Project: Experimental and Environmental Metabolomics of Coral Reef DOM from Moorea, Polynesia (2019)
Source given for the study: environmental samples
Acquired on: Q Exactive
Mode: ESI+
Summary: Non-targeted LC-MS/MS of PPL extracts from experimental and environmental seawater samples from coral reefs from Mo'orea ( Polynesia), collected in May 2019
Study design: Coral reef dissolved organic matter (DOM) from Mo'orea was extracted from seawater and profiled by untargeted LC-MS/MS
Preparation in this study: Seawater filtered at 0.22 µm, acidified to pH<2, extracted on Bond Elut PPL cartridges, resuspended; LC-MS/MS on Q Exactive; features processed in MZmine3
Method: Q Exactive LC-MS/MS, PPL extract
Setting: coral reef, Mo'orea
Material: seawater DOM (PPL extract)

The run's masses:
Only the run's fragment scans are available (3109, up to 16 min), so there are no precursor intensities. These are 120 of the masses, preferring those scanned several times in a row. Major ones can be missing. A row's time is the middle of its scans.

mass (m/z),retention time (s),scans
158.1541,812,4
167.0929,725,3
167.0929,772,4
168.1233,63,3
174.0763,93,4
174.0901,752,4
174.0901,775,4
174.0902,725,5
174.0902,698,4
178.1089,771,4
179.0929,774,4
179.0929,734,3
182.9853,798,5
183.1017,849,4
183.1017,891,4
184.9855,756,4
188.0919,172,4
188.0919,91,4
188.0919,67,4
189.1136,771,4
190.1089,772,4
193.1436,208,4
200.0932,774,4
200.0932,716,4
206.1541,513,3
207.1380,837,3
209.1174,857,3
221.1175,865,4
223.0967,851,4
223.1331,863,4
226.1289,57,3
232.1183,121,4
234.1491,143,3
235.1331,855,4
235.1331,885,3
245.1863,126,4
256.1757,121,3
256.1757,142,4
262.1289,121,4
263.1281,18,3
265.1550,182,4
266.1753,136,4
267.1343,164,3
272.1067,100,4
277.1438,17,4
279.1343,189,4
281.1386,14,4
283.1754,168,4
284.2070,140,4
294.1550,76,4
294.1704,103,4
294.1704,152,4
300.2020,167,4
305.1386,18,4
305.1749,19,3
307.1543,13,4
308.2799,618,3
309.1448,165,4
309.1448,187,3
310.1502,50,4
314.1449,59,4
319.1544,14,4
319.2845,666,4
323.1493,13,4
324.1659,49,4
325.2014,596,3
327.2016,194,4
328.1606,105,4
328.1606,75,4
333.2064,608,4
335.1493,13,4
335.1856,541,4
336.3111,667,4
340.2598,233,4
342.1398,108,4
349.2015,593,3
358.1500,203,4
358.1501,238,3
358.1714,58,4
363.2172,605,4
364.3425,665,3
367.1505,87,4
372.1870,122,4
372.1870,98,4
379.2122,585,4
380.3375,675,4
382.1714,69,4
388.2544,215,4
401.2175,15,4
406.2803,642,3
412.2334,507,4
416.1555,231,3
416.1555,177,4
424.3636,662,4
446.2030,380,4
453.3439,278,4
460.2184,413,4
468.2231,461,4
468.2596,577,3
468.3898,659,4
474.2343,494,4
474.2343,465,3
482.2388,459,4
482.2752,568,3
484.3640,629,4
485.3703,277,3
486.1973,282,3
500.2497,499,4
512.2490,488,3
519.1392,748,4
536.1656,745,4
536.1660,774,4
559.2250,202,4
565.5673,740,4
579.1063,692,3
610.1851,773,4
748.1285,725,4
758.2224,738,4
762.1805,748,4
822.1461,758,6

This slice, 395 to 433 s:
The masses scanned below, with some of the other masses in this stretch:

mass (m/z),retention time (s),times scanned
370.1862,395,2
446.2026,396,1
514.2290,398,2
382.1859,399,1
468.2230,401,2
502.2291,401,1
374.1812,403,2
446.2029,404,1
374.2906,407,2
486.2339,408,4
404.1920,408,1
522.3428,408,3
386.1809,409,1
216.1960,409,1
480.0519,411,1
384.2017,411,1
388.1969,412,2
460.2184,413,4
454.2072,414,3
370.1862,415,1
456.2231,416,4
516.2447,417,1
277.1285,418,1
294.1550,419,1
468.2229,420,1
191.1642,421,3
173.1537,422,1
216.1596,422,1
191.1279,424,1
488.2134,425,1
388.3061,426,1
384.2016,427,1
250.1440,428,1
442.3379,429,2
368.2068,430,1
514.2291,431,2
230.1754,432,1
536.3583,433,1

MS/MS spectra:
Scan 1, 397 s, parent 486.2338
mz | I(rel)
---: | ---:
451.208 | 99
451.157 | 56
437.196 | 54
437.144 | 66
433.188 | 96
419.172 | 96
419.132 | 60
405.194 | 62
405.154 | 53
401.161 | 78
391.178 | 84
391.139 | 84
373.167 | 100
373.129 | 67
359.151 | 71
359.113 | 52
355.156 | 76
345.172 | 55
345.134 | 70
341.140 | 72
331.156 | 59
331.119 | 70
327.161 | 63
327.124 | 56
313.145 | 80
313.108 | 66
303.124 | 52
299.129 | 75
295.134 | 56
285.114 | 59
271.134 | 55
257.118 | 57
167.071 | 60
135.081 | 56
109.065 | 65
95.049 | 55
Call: C23H36NO10+; most likely C23H32O10 as [M+NH4]+. No structure assigned.

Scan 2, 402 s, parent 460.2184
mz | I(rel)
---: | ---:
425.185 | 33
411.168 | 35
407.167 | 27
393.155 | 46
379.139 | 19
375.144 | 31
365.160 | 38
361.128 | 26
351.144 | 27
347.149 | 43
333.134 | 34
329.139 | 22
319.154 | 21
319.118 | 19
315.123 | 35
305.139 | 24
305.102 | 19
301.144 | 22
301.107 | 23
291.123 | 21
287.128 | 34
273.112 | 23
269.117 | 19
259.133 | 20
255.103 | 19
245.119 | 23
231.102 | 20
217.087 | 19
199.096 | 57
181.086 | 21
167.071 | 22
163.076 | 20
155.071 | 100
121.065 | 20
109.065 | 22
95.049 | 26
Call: Composition C21H34NO10+; not identified further. Estimated probability 0.91.
Annotated peaks:
95.049 C6H7O+
109.065 C7H9O+
121.065 C8H9O+
155.071 C8H11O3+
163.076 C10H11O2+
167.071 C9H11O3+
181.086 C10H13O3+
199.096 C10H15O4+
217.087 C13H13O3+
231.102 C14H15O3+
245.119 C18H15N+•
301.144 C18H21O4+
315.123 C18H19O5+
319.154 C18H23O5+
329.139 C19H21O5+
333.134 C18H21O6+
347.149 C19H23O6+
351.144 C18H23O7+
361.128 C19H21O7+
365.160 C19H25O7+
375.144 C20H23O7+
379.139 C19H23O8+
393.155 C20H25O8+

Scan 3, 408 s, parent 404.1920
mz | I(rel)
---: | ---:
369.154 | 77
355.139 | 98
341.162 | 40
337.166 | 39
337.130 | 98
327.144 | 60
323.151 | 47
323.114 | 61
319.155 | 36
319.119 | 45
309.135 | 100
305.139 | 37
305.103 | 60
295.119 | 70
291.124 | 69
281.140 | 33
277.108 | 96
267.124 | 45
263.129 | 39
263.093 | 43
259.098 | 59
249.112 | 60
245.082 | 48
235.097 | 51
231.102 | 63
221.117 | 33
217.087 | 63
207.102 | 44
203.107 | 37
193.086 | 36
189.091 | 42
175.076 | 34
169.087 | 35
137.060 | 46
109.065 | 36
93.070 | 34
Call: C18H30NO9+; most likely C18H26O9 as [M+NH4]+. No structure assigned. Estimated probability 0.98.
Annotated peaks:
93.070 C7H9+
109.065 C7H9O+
137.060 C8H9O2+
169.087 C9H13O3+
175.076 C11H11O2+
189.091 C12H13O2+
193.086 C11H13O3+
203.107 C13H15O2+
207.102 C12H15O3+ (loss of C6H15NO6)
217.087 C13H13O3+
221.117 C13H17O3+ (loss of C5H13NO6)
259.098 C15H15O4+
263.129 C15H19O4+
305.103 C16H17O6+
305.139 C17H21O5+
309.135 C16H21O6+
319.119 C17H19O6+
323.114 C16H19O7+
327.144 C16H23O7+ (loss of C2H7NO2)
337.130 C17H21O7+
355.139 C17H23O8+
369.154 C18H25O8+ (loss of H2O + NH3)

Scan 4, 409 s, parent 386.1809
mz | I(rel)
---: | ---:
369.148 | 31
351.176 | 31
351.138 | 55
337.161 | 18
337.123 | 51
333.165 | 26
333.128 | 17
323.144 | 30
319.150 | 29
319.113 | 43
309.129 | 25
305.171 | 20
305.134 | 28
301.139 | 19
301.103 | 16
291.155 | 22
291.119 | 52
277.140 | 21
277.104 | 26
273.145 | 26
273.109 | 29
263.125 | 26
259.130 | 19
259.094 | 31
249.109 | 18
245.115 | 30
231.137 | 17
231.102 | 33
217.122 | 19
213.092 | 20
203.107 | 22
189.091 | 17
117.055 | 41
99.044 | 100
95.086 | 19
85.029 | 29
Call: Composition C18H28NO8+; not identified further. A better scan would help confirm this. Some main peaks are unassigned, so the spectrum may be mixed.

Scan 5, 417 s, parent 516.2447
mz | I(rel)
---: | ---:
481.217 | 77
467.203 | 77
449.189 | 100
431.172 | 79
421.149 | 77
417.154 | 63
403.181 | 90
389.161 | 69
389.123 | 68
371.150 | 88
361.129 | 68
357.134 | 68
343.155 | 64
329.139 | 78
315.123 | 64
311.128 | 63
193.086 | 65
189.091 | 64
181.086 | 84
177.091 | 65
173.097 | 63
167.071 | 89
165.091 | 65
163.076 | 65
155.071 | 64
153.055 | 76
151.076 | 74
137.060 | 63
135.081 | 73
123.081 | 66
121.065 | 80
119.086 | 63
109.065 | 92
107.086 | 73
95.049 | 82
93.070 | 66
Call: Composition C24H38NO11+; not identified further. Estimated probability 0.99.
Annotated peaks:
93.070 C7H9+
95.049 C6H7O+
107.086 C8H11+
109.065 C7H9O+
119.086 C9H11+
121.065 C8H9O+
123.081 C8H11O+
135.081 C9H11O+
137.060 C8H9O2+
151.076 C9H11O2+
153.055 C8H9O3+
155.071 C8H11O3+
163.076 C10H11O2+
165.091 C10H13O2+
167.071 C9H11O3+
173.097 C12H13O+
177.091 C11H13O2+
181.086 C10H13O3+
189.091 C12H13O2+
193.086 C11H13O3+
371.150 C21H23O6+
389.161 C21H25O7+
417.154 C22H25O8+
421.149 C21H25O9+
431.172 C23H27O8+
449.189 C19H31NO11+•

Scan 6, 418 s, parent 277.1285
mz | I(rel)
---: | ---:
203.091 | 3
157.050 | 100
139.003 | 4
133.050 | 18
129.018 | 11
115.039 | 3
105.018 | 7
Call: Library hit: Triethyl citrate; C12H20O7; [M+H]+; CCOC(=O)CC(O)(CC(=O)OCC)C(=O)OCC. Class: Organic acids and derivatives / Carboxylic acids and derivatives.
Annotated peaks:
105.018 C3H5O4+ (loss of C9H16O3)
115.039 C5H7O3+ (loss of C7H14O4)
129.018 C5H5O4+ (loss of C7H16O3)
133.050 C5H9O4+ (loss of C7H12O3)
157.050 C7H9O4+ (loss of C5H12O3)
203.091 C9H15O5+ (loss of C3H6O2)

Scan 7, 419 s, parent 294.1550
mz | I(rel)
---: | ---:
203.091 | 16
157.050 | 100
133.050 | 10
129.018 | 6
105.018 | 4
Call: Appears at about the same time as scan 6, and together they fit one molecule, C12H20O7, as [M+H]+ there and [M+NH4]+ here. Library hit: Triethyl citrate; C12H20O7; [M+NH4]+; CCOC(=O)CC(O)(CC(=O)OCC)C(=O)OCC. Isomers are not excluded. Compound class: Organic acids and derivatives > Carboxylic acids and derivatives.
Annotated peaks:
105.018 C3H5O4+ (loss of C9H19NO3)
129.018 C5H5O4+
133.050 C5H9O4+ (loss of C7H15NO3)
157.050 C7H9O4+
203.091 C9H15O5+ (loss of C3H9NO2)

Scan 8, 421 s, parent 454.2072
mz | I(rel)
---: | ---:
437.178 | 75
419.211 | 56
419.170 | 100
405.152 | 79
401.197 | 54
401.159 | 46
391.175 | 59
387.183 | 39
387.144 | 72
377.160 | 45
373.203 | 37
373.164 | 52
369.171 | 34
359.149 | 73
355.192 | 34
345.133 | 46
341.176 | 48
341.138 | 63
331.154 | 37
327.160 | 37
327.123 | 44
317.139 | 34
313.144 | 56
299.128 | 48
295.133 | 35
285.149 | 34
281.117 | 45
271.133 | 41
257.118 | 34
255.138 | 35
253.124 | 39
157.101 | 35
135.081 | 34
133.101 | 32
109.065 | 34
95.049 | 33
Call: C22H32NO9+; most likely C22H28O9 as [M+NH4]+. No structure assigned. Estimated probability 0.98.
Annotated peaks:
95.049 C6H7O+
109.065 C7H9O+
133.101 C10H13+
135.081 C9H11O+
157.101 C12H13+
255.138 C17H19O2+ (loss of C5H13NO7)
257.118 C16H17O3+ (loss of C6H15NO6)
271.133 C17H19O3+ (loss of C5H13NO6)
285.149 C18H21O3+ (loss of C4H11NO6)
295.133 C19H19O3+
313.144 C19H21O4+
317.139 C18H21O5+ (loss of C4H11NO4)
327.123 C19H19O5+
327.160 C20H23O4+
331.154 C19H23O5+ (loss of C3H9NO4)
341.138 C20H21O5+
341.176 C21H25O4+
345.133 C19H21O6+
359.149 C20H23O6+
373.164 C21H25O6+
377.160 C20H25O7+ (loss of C2H7NO2)
387.144 C21H23O7+
391.175 C21H27O7+ (loss of CH5NO2)
419.170 C22H27O8+ (loss of H2O + NH3)

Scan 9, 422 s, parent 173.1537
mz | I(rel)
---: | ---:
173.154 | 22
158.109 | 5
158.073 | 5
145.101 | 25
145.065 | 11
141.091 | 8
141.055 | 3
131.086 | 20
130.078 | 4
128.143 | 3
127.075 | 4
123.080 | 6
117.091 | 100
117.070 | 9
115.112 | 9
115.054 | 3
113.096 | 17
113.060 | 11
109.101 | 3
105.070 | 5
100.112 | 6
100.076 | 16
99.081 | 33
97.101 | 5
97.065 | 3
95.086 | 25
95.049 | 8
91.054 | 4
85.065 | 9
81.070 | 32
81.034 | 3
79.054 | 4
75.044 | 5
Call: C10H21O2+; most likely C10H20O2 as [M+H]+. No structure assigned. Estimated probability 0.94.
Annotated peaks:
75.044 C3H7O2+ (loss of C7H14)
81.070 C6H9+
85.065 C5H9O+ (loss of C5H12O)
95.086 C7H11+
97.101 C7H13+ (loss of C3H8O2)
99.081 C6H11O+ (loss of C4H10O)
113.096 C7H13O+ (loss of C3H8O)
115.112 C7H15O+ (loss of C3H6O)
117.091 C6H13O2+ (loss of C4H8)
173.154 precursor

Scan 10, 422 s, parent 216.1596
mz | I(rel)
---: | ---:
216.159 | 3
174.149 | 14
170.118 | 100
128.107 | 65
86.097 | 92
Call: Best structure, with high confidence: Ethyl 3-(N-butylacetamido)propionate, CCCCN(CCC(=O)OCC)C(C)=O (C11H21NO3, [M+H]+). Estimated probability 0.96. Likely class: Carboxylic acids and derivatives.
Annotated peaks:
86.097 C5H12N+ (loss of C6H10O3)
128.107 C7H14NO+ from *CN(CCCC)C(C)=O
170.118 C9H16NO2+ (loss of C2H6O)
174.149 C9H20NO2+ (loss of C2H2O)
216.159 precursor
Ranked candidates for C11H21NO3 [M+H]+:
0.96 Ethyl 3-(N-butylacetamido)propionate, CCCCN(CCC(=O)OCC)C(C)=O
0.04 none of these

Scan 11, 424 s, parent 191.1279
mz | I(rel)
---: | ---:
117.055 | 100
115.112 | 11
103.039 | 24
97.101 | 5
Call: C9H19O4+; most likely C9H18O4 as [M+H]+. No structure assigned. Estimated probability 0.93.
Annotated peaks:
97.101 C7H13+ (loss of C2H6O4)
103.039 C4H7O3+ (loss of C5H12O)
115.112 C7H15O+ (loss of C2H4O3)
117.055 C5H9O3+ (loss of C4H10O)

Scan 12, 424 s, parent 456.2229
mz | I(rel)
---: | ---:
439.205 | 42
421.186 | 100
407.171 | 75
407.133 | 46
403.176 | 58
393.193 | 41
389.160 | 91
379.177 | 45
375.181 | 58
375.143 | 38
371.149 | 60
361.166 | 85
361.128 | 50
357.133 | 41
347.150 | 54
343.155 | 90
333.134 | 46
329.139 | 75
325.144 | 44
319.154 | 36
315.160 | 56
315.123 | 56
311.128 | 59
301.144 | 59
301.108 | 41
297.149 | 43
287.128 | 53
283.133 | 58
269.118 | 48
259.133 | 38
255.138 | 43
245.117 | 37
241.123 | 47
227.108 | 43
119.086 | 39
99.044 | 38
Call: C22H34NO9+; most likely C22H30O9 as [M+NH4]+. No structure assigned. Estimated probability 0.96.
Annotated peaks:
99.044 C5H7O2+
119.086 C9H11+
241.123 C16H17O2+
245.117 C15H17O3+
259.133 C16H19O3+ (loss of C6H15NO6)
297.149 C19H21O3+
311.128 C19H19O4+
315.160 C19H23O4+
319.154 C18H23O5+ (loss of C4H11NO4)
325.144 C20H21O4+
329.139 C19H21O5+
343.155 C20H23O5+
347.150 C19H23O6+
357.133 C20H21O6+
361.128 C19H21O7+
361.166 C20H25O6+
371.149 C21H23O6+
375.143 C20H23O7+
375.181 C21H27O6+
379.177 C20H27O7+ (loss of C2H7NO2)
389.160 C21H25O7+
403.176 C22H27O7+ (loss of 2 H2O + NH3)
407.171 C21H27O8+
421.186 C22H29O8+ (loss of H2O + NH3)

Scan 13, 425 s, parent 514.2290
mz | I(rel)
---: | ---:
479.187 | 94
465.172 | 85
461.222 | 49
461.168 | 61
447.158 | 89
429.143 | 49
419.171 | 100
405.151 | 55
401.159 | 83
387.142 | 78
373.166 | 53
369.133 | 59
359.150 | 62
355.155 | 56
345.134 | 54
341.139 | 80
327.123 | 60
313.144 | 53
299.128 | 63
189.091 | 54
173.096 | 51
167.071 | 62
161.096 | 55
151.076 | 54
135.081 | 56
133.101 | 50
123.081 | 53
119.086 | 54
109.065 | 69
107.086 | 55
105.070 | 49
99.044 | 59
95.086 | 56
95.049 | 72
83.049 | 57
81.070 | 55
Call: C24H36NO11+; most likely C24H32O11 as [M+NH4]+. No structure assigned. Estimated probability 0.98.
Annotated peaks:
81.070 C6H9+
83.049 C5H7O+
95.049 C6H7O+
95.086 C7H11+
99.044 C5H7O2+
105.070 C8H9+
107.086 C8H11+
109.065 C7H9O+
119.086 C9H11+
123.081 C8H11O+
133.101 C10H13+
135.081 C9H11O+
151.076 C9H11O2+
161.096 C11H13O+
167.071 C9H11O3+
173.096 C12H13O+
189.091 C12H13O2+
355.155 C21H23O5+
369.133 C21H21O6+
373.166 C21H25O6+
401.159 C22H25O7+
419.171 C22H27O8+

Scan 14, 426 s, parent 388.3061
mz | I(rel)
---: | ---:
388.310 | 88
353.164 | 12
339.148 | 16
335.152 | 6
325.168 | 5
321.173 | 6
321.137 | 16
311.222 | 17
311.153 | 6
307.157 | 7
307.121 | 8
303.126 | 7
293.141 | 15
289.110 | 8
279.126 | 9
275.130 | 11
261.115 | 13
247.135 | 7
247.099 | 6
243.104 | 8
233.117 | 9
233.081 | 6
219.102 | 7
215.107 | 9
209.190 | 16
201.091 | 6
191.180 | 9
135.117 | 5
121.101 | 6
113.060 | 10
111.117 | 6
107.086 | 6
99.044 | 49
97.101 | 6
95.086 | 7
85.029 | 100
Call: acylcarnitine; CAR 14:0;O; C21H41NO5; [M+H]+.
Annotated peaks:
85.029 C4H5O2+
95.086 C7H11+
97.101 C7H13+
99.044 C5H7O2+
107.086 C8H11+
111.117 C8H15+
113.060 C6H9O2+
121.101 C9H13+
135.117 C10H15+
191.180 C14H23+
209.190 C14H25O+ (loss of C7H17NO4)
311.222 C18H31O4+
388.310 precursor

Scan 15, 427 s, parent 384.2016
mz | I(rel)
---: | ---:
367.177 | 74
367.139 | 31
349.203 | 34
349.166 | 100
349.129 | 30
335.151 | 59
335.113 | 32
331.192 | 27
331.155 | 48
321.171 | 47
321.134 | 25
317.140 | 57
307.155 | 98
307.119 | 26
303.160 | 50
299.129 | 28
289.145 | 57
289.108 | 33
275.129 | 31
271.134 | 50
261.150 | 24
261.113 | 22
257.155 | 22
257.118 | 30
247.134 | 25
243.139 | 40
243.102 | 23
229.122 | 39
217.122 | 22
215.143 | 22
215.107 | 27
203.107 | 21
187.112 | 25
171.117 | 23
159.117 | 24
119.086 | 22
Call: C19H30NO7+; most likely C19H26O7 as [M+NH4]+. No structure assigned. Estimated probability 0.98.
Annotated peaks:
119.086 C9H11+
159.117 C12H15+
171.117 C13H15+
187.112 C13H15O+ (loss of C6H15NO6)
203.107 C13H15O2+ (loss of C6H15NO5)
215.143 C15H19O+ (loss of C4H11NO6)
217.122 C14H17O2+ (loss of C5H13NO5)
243.139 C16H19O2+
247.134 C15H19O3+ (loss of C4H11NO4)
257.118 C16H17O3+
257.155 C17H21O2+
261.150 C16H21O3+ (loss of C3H9NO4)
271.134 C17H19O3+
275.129 C16H19O4+
289.145 C17H21O4+
303.160 C18H23O4+
307.119 C16H19O6+
321.134 C17H21O6+
321.171 C18H25O5+ (loss of CH5NO2)
331.155 C19H23O5+ (loss of 2 H2O + NH3)
349.166 C19H25O6+ (loss of H2O + NH3)

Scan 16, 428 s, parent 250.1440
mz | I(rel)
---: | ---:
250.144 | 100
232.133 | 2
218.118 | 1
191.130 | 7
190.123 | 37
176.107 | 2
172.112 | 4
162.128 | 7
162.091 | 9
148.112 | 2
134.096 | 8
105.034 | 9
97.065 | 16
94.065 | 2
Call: Composition C14H20NO3+; not identified further. Estimated probability 1.00.
Annotated peaks:
94.065 C6H8N+ (loss of C8H12O3)
97.065 C6H9O+ (loss of C8H11NO2)
105.034 C7H5O+ (loss of C7H15NO2)
134.096 C9H12N+ (loss of C5H8O3)
148.112 C10H14N+ (loss of C4H6O3)
162.091 C10H12NO+ (loss of C4H8O2)
162.128 C11H16N+ (loss of C3H4O3)
172.112 C12H14N+ (loss of C2H6O3)
176.107 C11H14NO+ (loss of C3H6O2)
190.123 C12H16NO+ (loss of C2H4O2)
191.130 C12H17NO+•
232.133 C14H18NO2+ (loss of H2O)
250.144 precursor

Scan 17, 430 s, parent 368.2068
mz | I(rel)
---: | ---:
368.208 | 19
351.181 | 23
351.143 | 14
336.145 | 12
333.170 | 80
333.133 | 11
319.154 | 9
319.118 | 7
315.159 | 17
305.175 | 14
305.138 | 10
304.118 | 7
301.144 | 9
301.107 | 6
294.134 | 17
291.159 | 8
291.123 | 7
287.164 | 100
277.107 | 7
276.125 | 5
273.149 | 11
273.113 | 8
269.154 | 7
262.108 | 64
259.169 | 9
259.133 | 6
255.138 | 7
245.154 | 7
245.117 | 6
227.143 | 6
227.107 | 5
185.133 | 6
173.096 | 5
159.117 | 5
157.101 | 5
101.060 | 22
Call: C19H30NO6+; most likely C19H26O6 as [M+NH4]+. No structure assigned. Estimated probability 0.98.
Annotated peaks:
101.060 C5H9O2+
157.101 C12H13+
159.117 C12H15+
173.096 C12H13O+ (loss of C7H17NO5)
185.133 C14H17+ (loss of C5H13NO6)
227.143 C16H19O+
245.154 C16H21O2+ (loss of C3H9NO4)
255.138 C17H19O2+
259.133 C16H19O3+
259.169 C17H23O2+ (loss of C2H7NO4)
269.154 C18H21O2+
273.113 C16H17O4+
273.149 C17H21O3+
287.164 C18H23O3+
291.123 C16H19O5+
291.159 C17H23O4+ (loss of C2H7NO2)
294.134 C15H20NO5+ (loss of C4H10O)
301.144 C18H21O4+
305.138 C17H21O5+
305.175 C18H25O4+ (loss of CH5NO2)
315.159 C19H23O4+ (loss of 2 H2O + NH3)
319.154 C18H23O5+
333.170 C19H25O5+ (loss of H2O + NH3)
351.181 C19H27O6+ (loss of NH3)
368.208 precursor

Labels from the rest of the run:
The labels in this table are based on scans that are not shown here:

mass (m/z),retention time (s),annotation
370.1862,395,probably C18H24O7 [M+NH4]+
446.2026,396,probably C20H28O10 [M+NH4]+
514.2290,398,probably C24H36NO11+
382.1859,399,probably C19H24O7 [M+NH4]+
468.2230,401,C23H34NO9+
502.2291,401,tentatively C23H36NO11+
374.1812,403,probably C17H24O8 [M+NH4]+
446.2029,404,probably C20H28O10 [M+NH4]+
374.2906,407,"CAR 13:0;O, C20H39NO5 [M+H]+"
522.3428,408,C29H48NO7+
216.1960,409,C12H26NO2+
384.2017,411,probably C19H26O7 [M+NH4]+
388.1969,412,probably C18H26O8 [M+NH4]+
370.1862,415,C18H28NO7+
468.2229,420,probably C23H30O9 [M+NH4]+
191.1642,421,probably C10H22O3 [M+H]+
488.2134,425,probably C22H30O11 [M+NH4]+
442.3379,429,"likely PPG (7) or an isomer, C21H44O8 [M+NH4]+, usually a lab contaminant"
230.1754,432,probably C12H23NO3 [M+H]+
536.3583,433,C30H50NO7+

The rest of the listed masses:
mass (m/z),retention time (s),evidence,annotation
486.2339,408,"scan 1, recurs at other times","probably C23H32O10 [M+NH4]+ (perhaps background, or a peak's tail)"
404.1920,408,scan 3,probably C18H26O9 [M+NH4]+
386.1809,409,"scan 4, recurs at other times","probably C18H28NO8+ (the spectrum may be mixed) (perhaps background, or a peak's tail)"
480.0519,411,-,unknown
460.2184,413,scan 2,C21H34NO10+
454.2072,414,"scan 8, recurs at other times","probably C22H28O9 [M+NH4]+ (perhaps background, or a peak's tail)"
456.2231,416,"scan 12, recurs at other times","probably C22H30O9 [M+NH4]+ (perhaps background, or a peak's tail)"
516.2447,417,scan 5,C24H38NO11+
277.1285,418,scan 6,"putatively Triethyl citrate, C12H20O7 [M+H]+, usually a lab contaminant"
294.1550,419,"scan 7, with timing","probably [M+NH4]+ of the molecule that gives 277.1285 (putatively Triethyl citrate), usually a lab contaminant"
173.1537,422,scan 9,probably C10H20O2 [M+H]+
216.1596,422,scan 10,"Ethyl 3-(N-butylacetamido)propionate, C11H21NO3 [M+H]+"
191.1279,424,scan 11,probably C9H18O4 [M+H]+
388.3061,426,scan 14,"CAR 14:0;O, C21H41NO5 [M+H]+"
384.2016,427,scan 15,probably C19H26O7 [M+NH4]+
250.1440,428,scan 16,C14H20NO3+
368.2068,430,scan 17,probably C19H26O6 [M+NH4]+
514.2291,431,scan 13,probably C24H32O11 [M+NH4]+

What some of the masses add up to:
- At 418 s, 2 masses probably come from one molecule, putatively Triethyl citrate (C12H20O7), usually a lab contaminant: 277.1285 [M+H]+ and 294.1550 [M+NH4]+.